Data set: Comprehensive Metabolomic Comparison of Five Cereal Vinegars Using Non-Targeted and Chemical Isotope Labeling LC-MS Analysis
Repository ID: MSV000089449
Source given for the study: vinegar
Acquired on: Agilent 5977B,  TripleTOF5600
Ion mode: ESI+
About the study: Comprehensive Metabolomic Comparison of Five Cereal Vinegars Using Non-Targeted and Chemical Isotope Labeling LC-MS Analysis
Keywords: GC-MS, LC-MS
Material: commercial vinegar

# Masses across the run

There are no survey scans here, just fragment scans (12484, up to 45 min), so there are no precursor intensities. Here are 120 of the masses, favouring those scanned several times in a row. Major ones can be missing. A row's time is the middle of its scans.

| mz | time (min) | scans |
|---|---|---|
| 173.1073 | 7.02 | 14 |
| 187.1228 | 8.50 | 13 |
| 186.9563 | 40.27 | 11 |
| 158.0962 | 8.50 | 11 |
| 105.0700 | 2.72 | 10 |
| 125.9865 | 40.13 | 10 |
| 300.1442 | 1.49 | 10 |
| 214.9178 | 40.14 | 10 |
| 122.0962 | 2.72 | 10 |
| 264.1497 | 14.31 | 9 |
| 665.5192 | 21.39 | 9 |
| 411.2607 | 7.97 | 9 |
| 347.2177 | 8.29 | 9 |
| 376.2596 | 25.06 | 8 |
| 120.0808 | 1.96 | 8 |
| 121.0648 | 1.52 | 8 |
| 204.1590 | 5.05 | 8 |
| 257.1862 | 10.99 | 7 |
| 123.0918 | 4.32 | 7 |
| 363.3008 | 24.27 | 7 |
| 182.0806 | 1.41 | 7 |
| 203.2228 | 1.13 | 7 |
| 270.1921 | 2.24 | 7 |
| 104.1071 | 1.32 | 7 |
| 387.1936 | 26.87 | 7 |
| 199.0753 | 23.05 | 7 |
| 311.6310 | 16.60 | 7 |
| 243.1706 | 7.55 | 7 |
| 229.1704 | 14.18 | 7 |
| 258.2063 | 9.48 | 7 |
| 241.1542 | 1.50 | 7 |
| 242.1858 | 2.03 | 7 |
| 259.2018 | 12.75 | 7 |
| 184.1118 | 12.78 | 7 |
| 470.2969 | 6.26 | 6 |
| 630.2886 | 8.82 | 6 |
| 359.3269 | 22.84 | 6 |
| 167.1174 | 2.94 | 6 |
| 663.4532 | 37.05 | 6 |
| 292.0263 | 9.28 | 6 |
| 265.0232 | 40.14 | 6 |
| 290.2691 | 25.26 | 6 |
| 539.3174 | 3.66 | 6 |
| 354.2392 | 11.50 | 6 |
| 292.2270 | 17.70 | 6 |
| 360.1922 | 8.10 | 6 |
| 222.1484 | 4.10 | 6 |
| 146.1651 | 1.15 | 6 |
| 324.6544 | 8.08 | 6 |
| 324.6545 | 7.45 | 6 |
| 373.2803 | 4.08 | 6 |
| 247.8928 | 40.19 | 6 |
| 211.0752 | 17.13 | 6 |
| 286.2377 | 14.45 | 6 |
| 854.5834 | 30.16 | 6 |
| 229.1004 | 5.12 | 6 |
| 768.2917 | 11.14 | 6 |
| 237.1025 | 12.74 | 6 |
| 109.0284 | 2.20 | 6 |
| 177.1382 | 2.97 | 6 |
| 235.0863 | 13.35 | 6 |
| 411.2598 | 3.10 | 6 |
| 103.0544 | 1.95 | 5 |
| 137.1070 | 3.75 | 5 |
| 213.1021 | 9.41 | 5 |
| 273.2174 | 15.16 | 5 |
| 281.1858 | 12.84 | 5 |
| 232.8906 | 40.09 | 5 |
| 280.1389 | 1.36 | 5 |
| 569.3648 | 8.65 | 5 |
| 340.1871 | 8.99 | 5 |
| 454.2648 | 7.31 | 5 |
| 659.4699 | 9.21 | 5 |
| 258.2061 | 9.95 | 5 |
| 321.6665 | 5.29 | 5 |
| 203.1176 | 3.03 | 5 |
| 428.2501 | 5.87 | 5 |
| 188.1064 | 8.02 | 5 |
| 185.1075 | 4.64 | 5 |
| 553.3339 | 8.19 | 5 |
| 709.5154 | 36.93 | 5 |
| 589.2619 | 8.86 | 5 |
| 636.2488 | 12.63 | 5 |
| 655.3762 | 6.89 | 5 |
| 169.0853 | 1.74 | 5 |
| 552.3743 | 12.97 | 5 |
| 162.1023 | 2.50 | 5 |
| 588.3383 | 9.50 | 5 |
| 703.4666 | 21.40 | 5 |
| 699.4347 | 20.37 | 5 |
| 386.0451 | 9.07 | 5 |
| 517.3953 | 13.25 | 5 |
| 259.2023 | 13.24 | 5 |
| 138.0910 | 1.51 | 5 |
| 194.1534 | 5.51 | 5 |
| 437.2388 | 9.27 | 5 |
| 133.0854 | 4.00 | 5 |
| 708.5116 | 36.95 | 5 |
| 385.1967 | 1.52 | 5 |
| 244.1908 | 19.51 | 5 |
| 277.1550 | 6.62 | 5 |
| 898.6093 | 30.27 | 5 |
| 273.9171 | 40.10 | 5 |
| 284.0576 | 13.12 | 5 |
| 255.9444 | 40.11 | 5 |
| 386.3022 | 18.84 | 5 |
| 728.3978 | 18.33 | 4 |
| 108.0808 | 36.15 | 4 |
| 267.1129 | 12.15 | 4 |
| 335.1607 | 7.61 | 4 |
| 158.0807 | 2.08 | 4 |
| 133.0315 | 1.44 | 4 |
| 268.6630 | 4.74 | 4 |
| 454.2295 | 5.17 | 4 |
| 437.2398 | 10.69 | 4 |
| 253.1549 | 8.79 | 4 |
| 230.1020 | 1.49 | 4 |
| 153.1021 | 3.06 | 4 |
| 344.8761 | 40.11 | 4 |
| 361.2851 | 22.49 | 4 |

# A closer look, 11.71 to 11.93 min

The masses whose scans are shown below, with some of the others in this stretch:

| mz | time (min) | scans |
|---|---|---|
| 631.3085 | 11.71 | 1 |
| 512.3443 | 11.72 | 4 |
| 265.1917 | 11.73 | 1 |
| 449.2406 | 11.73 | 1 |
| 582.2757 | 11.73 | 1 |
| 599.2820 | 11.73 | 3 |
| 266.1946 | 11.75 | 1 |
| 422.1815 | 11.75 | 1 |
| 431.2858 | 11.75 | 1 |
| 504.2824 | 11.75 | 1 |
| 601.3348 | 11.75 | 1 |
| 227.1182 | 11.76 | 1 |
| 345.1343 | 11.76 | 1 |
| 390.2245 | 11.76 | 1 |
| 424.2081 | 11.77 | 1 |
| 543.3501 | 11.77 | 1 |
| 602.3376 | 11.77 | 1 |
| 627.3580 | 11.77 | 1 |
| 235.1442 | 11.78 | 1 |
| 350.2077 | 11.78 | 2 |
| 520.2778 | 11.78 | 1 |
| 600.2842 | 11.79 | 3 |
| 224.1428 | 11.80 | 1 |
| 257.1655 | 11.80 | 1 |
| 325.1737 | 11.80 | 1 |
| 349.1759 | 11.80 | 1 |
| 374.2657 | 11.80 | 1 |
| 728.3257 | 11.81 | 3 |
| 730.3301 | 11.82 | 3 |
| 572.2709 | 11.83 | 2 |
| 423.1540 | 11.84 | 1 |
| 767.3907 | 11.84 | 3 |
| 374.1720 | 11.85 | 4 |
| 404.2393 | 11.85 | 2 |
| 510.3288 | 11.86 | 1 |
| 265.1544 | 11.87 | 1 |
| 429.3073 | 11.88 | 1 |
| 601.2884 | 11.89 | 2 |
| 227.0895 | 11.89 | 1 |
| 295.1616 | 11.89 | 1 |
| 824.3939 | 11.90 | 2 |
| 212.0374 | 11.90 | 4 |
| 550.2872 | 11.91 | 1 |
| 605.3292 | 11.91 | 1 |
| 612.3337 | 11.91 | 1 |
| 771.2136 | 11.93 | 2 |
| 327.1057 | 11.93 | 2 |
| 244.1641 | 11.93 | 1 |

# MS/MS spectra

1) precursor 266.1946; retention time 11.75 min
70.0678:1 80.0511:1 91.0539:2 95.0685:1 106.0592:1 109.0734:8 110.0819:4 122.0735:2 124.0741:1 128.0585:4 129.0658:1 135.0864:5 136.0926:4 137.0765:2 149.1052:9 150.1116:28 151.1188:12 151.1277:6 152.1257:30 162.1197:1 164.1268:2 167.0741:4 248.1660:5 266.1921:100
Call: The ion is C15H25N2O2+. What was isolated is the M+1 isotope of that ion.

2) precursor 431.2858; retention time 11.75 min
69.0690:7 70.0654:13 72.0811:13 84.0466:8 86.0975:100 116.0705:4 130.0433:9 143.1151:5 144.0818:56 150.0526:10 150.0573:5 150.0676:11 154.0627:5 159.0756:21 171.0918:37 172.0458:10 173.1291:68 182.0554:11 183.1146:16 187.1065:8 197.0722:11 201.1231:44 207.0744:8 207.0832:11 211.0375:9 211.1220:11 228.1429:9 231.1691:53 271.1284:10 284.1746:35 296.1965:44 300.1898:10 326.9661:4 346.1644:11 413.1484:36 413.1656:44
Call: Low-mass fragments fit 144.0818 C10H10N+, 86.0975 C5H12N+, 72.0811 C4H10N+, 70.0654 C4H8N+, 69.0690 C5H9+. Commonly read as 86.0975 (leucine or isoleucine immonium), though other structures fit. No confident formula. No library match.

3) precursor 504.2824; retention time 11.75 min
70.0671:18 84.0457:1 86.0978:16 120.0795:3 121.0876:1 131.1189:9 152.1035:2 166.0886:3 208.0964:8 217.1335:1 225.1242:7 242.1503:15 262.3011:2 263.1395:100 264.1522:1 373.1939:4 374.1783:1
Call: C25H38N5O6+; most likely C25H37N5O6 as [M+H]+. No structure assigned.
Peak assignments:
  263.1395 C14H19N2O3+
  242.1503 C11H20N3O3+
  225.1242 C11H17N2O3+
  208.0964 C11H14NO3+
  131.1189 C6H15N2O+

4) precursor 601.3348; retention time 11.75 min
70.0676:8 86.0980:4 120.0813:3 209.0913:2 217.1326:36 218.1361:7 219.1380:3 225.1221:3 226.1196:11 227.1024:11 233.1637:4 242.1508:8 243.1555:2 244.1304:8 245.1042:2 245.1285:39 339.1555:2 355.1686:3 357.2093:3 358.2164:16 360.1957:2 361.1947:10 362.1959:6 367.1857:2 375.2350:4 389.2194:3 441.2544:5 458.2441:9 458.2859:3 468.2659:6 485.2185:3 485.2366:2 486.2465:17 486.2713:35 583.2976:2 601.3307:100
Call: C30H45N6O7+; most likely C30H44N6O7 as [M+H]+. No structure assigned.
Peak assignments:
  601.3307 precursor
  486.2713 C25H36N5O5+
  485.2366 C25H33N4O6+
  458.2859 C22H40N3O7+
  458.2441 C28H32N3O3+
  389.2194 C20H29N4O4+
  360.1957 C24H26NO2+
  358.2164 C25H28NO+
  357.2093 C11H29N6O7+
  245.1285 C14H17N2O2+
  245.1042 C12H13N4O2+
  244.1304 C10H18N3O4+
  242.1508 C11H20N3O3+
  226.1196 C10H16N3O3+
  217.1326 C13H17N2O+
  209.0913 C10H13N2O3+
  120.0813 C8H10N+

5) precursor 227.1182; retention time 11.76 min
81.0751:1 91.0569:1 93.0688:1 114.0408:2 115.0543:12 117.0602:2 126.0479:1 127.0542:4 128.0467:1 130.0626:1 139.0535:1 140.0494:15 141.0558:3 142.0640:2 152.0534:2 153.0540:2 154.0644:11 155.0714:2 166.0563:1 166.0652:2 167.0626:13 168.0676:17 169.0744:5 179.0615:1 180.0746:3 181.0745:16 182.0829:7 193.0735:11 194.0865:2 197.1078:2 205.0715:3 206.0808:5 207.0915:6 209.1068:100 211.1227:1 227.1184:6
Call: The ion is C14H15N2O+.
Peak assignments:
  227.1184 precursor
  209.1068 C14H13N2+ (loss of H2O)
  168.0676 C11H8N2+•
  154.0644 C11H8N+ (loss of C3H7NO)
  140.0494 C10H6N+ (loss of C4H9NO)
  115.0543 C9H7+

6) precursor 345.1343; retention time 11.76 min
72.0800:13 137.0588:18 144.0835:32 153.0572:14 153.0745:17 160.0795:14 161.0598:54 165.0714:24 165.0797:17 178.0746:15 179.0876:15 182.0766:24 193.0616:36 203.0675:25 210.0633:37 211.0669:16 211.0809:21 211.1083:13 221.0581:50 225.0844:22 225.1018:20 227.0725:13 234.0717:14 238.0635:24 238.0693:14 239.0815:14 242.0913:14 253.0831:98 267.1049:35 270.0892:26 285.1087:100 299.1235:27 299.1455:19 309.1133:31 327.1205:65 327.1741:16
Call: The ion is C19H21O6+. This scan alone may not settle the call. Much of the strong signal is not assigned to this ion.

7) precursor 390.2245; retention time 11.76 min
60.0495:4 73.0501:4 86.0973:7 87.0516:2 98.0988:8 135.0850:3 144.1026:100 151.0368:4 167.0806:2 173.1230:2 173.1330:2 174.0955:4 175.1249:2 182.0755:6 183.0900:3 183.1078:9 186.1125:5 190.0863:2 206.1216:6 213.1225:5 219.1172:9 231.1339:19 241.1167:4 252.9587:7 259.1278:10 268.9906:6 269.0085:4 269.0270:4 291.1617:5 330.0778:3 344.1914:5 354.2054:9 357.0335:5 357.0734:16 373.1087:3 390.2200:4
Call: Low-mass fragments fit 144.1026 C7H14NO2+, 86.0973 C5H12N+. No confident formula. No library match.

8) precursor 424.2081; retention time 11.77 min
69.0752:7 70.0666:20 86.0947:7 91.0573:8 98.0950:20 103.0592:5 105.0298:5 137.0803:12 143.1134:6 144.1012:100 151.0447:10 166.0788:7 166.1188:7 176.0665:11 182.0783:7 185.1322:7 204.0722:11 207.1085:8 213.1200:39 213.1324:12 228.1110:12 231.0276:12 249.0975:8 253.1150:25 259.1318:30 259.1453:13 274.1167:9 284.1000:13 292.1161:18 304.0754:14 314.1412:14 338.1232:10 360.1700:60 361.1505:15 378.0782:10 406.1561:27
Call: Best ion formula, uncertain: C20H30N3O7+. The call may need more than this one scan.
Candidates for C20H29N3O7 [M+H]+, with the chance of each:
  0.33 Ile-Glu-Tyr, CCC(C)C(N)C(=O)NC(CCC(=O)O)C(=O)NC(Cc1ccc(O)cc1)C(=O)O
  0.03 Leu-Glu-Tyr, CC(C)CC(N)C(=O)NC(CCC(=O)O)C(=O)NC(Cc1ccc(O)cc1)C(=O)O
  0.64 something else
Peak assignments:
  361.1505 C19H23NO6+•
  360.1700 C19H24N2O5+•
  338.1232 C16H20NO7+ (loss of C4H10N2)
  284.1000 C12H16N2O6+•
  259.1453 C15H19N2O2+
  259.1318 C16H19O3+
  249.0975 C10H17O7+
  228.1110 C10H16N2O4+•
  185.1322 C14H17+
  176.0665 C5H10N3O4+
  166.1188 C5H16N3O3+
  144.1012 C7H14NO2+
  137.0803 C5H13O4+
  105.0298 C2H5N2O3+

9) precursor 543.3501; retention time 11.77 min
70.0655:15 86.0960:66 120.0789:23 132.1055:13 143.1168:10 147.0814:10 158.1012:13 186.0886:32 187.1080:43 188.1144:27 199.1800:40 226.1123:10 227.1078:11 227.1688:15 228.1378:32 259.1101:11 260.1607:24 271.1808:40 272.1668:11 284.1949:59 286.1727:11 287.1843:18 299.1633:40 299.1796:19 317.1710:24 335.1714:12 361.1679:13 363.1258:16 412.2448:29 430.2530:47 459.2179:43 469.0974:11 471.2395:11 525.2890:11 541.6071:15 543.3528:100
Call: C25H47N6O7+; most likely C25H46N6O7 as [M+H]+. No structure assigned. This scan alone may not settle the call.
Peak assignments:
  543.3528 precursor
  430.2530 C20H36N3O7+
  412.2448 C20H34N3O6+
  317.1710 C14H25N2O6+
  286.1727 C8H24N5O6+
  271.1808 C17H23N2O+
  260.1607 C11H22N3O4+
  228.1378 C15H18NO+
  227.1078 C15H15O2+
  199.1800 C11H23N2O+
  188.1144 C6H14N5O2+
  187.1080 C8H15N2O3+
  147.0814 C10H11O+
  86.0960 C5H12N+
  70.0655 C4H8N+

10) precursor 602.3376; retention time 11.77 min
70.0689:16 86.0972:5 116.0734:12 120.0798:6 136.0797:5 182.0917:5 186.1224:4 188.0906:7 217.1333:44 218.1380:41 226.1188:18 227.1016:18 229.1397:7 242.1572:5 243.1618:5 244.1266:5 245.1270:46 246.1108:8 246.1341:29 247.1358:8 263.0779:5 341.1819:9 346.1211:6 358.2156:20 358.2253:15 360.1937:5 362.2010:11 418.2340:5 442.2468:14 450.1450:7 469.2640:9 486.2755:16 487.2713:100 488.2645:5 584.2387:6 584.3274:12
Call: C30H45N6O7+; most likely C30H44N6O7 as [M+H]+. No structure assigned. What was isolated is the M+1 isotope of that ion.

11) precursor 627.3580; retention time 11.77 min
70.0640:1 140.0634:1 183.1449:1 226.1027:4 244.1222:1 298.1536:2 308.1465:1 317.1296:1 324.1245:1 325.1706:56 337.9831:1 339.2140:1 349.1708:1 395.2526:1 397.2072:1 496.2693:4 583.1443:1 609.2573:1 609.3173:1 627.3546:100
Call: C28H52N4NaO10+; most likely C14H26N2O5 as [2M+Na]+. No structure assigned. Another ion of the same compound would help confirm this.
Peak assignments:
  627.3546 precursor
  226.1027 C6H16N3O6+

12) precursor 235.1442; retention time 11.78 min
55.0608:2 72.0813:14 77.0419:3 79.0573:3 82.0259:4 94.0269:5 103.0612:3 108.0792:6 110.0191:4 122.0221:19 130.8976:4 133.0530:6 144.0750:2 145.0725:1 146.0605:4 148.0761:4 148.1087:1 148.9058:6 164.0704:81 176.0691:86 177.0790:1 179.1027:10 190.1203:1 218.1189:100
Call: Mass differences fit NH3 to 218.1189. Low-mass fragments fit 72.0813 C4H10N+. No confident formula. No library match.

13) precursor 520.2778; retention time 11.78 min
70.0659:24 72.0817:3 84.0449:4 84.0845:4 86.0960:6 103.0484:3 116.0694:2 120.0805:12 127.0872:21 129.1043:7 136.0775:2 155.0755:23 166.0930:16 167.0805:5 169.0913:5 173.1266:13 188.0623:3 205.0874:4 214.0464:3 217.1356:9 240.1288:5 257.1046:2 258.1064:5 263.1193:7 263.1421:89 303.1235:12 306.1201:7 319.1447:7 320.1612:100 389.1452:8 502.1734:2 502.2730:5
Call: Low-mass fragments fit 120.0805 C8H10N+, 86.0960 C5H12N+, 70.0659 C4H8N+. Commonly read as 70.0659 (proline immonium), though other structures fit. No confident formula. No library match.

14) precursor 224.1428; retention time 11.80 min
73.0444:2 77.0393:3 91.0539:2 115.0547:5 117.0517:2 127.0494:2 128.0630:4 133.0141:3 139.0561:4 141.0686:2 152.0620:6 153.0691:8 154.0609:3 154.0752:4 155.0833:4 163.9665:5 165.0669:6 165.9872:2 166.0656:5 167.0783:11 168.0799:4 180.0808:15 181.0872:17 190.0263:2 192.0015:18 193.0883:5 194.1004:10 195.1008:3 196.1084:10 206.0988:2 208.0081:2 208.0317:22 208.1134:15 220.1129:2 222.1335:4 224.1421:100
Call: The ion is C16H18N+. This scan alone may not settle the call.

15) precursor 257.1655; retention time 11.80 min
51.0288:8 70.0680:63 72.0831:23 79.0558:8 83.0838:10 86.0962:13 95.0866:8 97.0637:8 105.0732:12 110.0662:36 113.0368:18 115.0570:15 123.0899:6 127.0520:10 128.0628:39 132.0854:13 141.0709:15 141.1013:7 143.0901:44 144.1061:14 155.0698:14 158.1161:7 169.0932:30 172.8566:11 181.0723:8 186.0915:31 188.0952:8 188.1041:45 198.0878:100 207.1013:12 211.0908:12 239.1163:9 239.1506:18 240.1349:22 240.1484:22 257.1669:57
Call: Low-mass fragments fit 141.0709 C11H9+, 95.0866 C7H11+, 86.0962 C5H12N+. No confident formula. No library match.

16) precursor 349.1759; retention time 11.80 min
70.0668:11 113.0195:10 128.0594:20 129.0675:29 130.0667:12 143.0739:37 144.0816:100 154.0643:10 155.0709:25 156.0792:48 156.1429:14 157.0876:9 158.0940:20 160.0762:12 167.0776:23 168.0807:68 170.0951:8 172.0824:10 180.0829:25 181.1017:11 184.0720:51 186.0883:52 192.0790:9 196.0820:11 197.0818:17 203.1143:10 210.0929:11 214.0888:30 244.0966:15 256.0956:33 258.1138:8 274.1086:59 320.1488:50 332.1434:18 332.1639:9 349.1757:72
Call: Low-mass fragments fit 155.0709 C8H11O3+, 144.0816 C10H10N+. No confident formula. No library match.

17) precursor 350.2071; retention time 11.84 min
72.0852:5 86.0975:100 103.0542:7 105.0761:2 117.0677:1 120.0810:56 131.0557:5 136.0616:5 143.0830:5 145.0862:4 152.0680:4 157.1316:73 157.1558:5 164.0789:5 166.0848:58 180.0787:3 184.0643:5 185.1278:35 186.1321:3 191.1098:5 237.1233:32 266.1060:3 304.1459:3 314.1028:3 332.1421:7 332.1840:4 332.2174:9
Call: C18H28N3O4+; most likely C18H27N3O4 as [M+H]+. No structure assigned.
Candidates for C18H27N3O4 [M+H]+, with the chance of each:
  0.60 Ile-Ala-Phe, CCC(C)C(N)C(=O)NC(C)C(=O)NC(Cc1ccccc1)C(=O)O
  0.06 Leu-Ala-Phe, CC(C)CC(N)C(=O)NC(C)C(=O)NC(Cc1ccccc1)C(=O)O
  0.34 something else
Peak assignments:
  237.1233 C12H17N2O3+
  185.1278 C9H17N2O2+
  136.0616 C4H10NO4+
  120.0810 C8H10N+
  103.0542 C8H7+
  86.0975 C5H12N+

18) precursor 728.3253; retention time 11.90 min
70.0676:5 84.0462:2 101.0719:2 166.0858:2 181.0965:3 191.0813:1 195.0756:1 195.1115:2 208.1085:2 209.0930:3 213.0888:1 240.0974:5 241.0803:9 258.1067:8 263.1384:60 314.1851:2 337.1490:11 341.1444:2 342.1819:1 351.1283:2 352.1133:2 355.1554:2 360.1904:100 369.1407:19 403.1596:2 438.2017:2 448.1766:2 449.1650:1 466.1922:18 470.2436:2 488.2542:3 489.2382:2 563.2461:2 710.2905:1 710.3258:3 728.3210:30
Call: C34H46N7O11+; most likely C34H45N7O11 as [M+H]+. No structure assigned.
Peak assignments:
  728.3210 precursor
  263.1384 C14H19N2O3+
  240.0974 C10H14N3O4+

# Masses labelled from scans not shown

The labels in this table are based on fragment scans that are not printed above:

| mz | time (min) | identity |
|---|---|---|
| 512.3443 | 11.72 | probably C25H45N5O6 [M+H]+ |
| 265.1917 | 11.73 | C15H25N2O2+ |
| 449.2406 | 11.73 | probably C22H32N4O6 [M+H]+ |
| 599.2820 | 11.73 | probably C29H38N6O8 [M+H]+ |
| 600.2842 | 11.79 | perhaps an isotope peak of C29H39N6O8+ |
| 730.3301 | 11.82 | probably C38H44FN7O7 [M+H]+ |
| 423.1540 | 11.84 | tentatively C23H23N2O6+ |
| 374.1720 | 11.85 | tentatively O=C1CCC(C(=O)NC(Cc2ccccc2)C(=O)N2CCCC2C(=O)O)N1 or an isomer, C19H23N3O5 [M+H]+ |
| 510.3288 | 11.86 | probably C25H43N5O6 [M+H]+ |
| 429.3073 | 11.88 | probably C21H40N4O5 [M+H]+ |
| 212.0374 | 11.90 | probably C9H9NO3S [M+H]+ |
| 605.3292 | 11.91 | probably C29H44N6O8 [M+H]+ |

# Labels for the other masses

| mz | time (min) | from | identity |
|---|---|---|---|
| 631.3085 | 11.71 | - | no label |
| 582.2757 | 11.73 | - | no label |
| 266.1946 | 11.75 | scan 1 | perhaps an isotope peak of C15H25N2O2+ |
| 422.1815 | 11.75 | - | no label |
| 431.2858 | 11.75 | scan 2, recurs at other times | no label (perhaps background, or a peak's tail) |
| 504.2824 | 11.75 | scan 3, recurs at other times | probably C25H37N5O6 [M+H]+ (perhaps background, or a peak's tail) |
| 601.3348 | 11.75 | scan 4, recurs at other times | probably C30H44N6O7 [M+H]+ (perhaps background, or a peak's tail) |
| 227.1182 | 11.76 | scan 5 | C14H15N2O+ |
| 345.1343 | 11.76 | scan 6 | probably C19H21O6+ (the spectrum may be mixed) |
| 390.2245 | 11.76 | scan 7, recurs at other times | no label (perhaps background, or a peak's tail) |
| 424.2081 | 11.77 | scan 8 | tentatively C20H30N3O7+ |
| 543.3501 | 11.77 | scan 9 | probably C25H46N6O7 [M+H]+ |
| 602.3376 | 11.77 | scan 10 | perhaps an isotope peak of C30H45N6O7+ |
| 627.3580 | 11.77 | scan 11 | probably C14H26N2O5 [2M+Na]+ |
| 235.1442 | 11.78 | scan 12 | no label |
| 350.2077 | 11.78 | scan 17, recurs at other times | probably C18H27N3O4 [M+H]+ (perhaps background, or a peak's tail) |
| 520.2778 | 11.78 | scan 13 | no label |
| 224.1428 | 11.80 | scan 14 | probably C16H18N+ |
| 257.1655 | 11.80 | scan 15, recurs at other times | no label (perhaps background, or a peak's tail) |
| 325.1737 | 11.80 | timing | probably [M+Na]+ of the molecule that gives 627.3580 (C14H26N2O5) |
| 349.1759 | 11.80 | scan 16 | no label |
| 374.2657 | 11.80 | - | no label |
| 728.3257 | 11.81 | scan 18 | probably C34H45N7O11 [M+H]+ |
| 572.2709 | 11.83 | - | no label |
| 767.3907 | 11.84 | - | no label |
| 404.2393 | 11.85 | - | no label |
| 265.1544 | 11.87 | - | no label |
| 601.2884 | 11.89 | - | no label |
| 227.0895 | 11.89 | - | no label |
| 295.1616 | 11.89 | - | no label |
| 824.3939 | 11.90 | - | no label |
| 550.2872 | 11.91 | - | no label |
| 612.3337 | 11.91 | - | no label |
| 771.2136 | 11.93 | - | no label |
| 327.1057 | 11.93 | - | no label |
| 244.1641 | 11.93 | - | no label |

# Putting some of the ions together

- At 11.77 min, 2 masses probably come from one molecule, C14H26N2O5: 627.3580 [2M+Na]+ and 325.1737 [M+Na]+.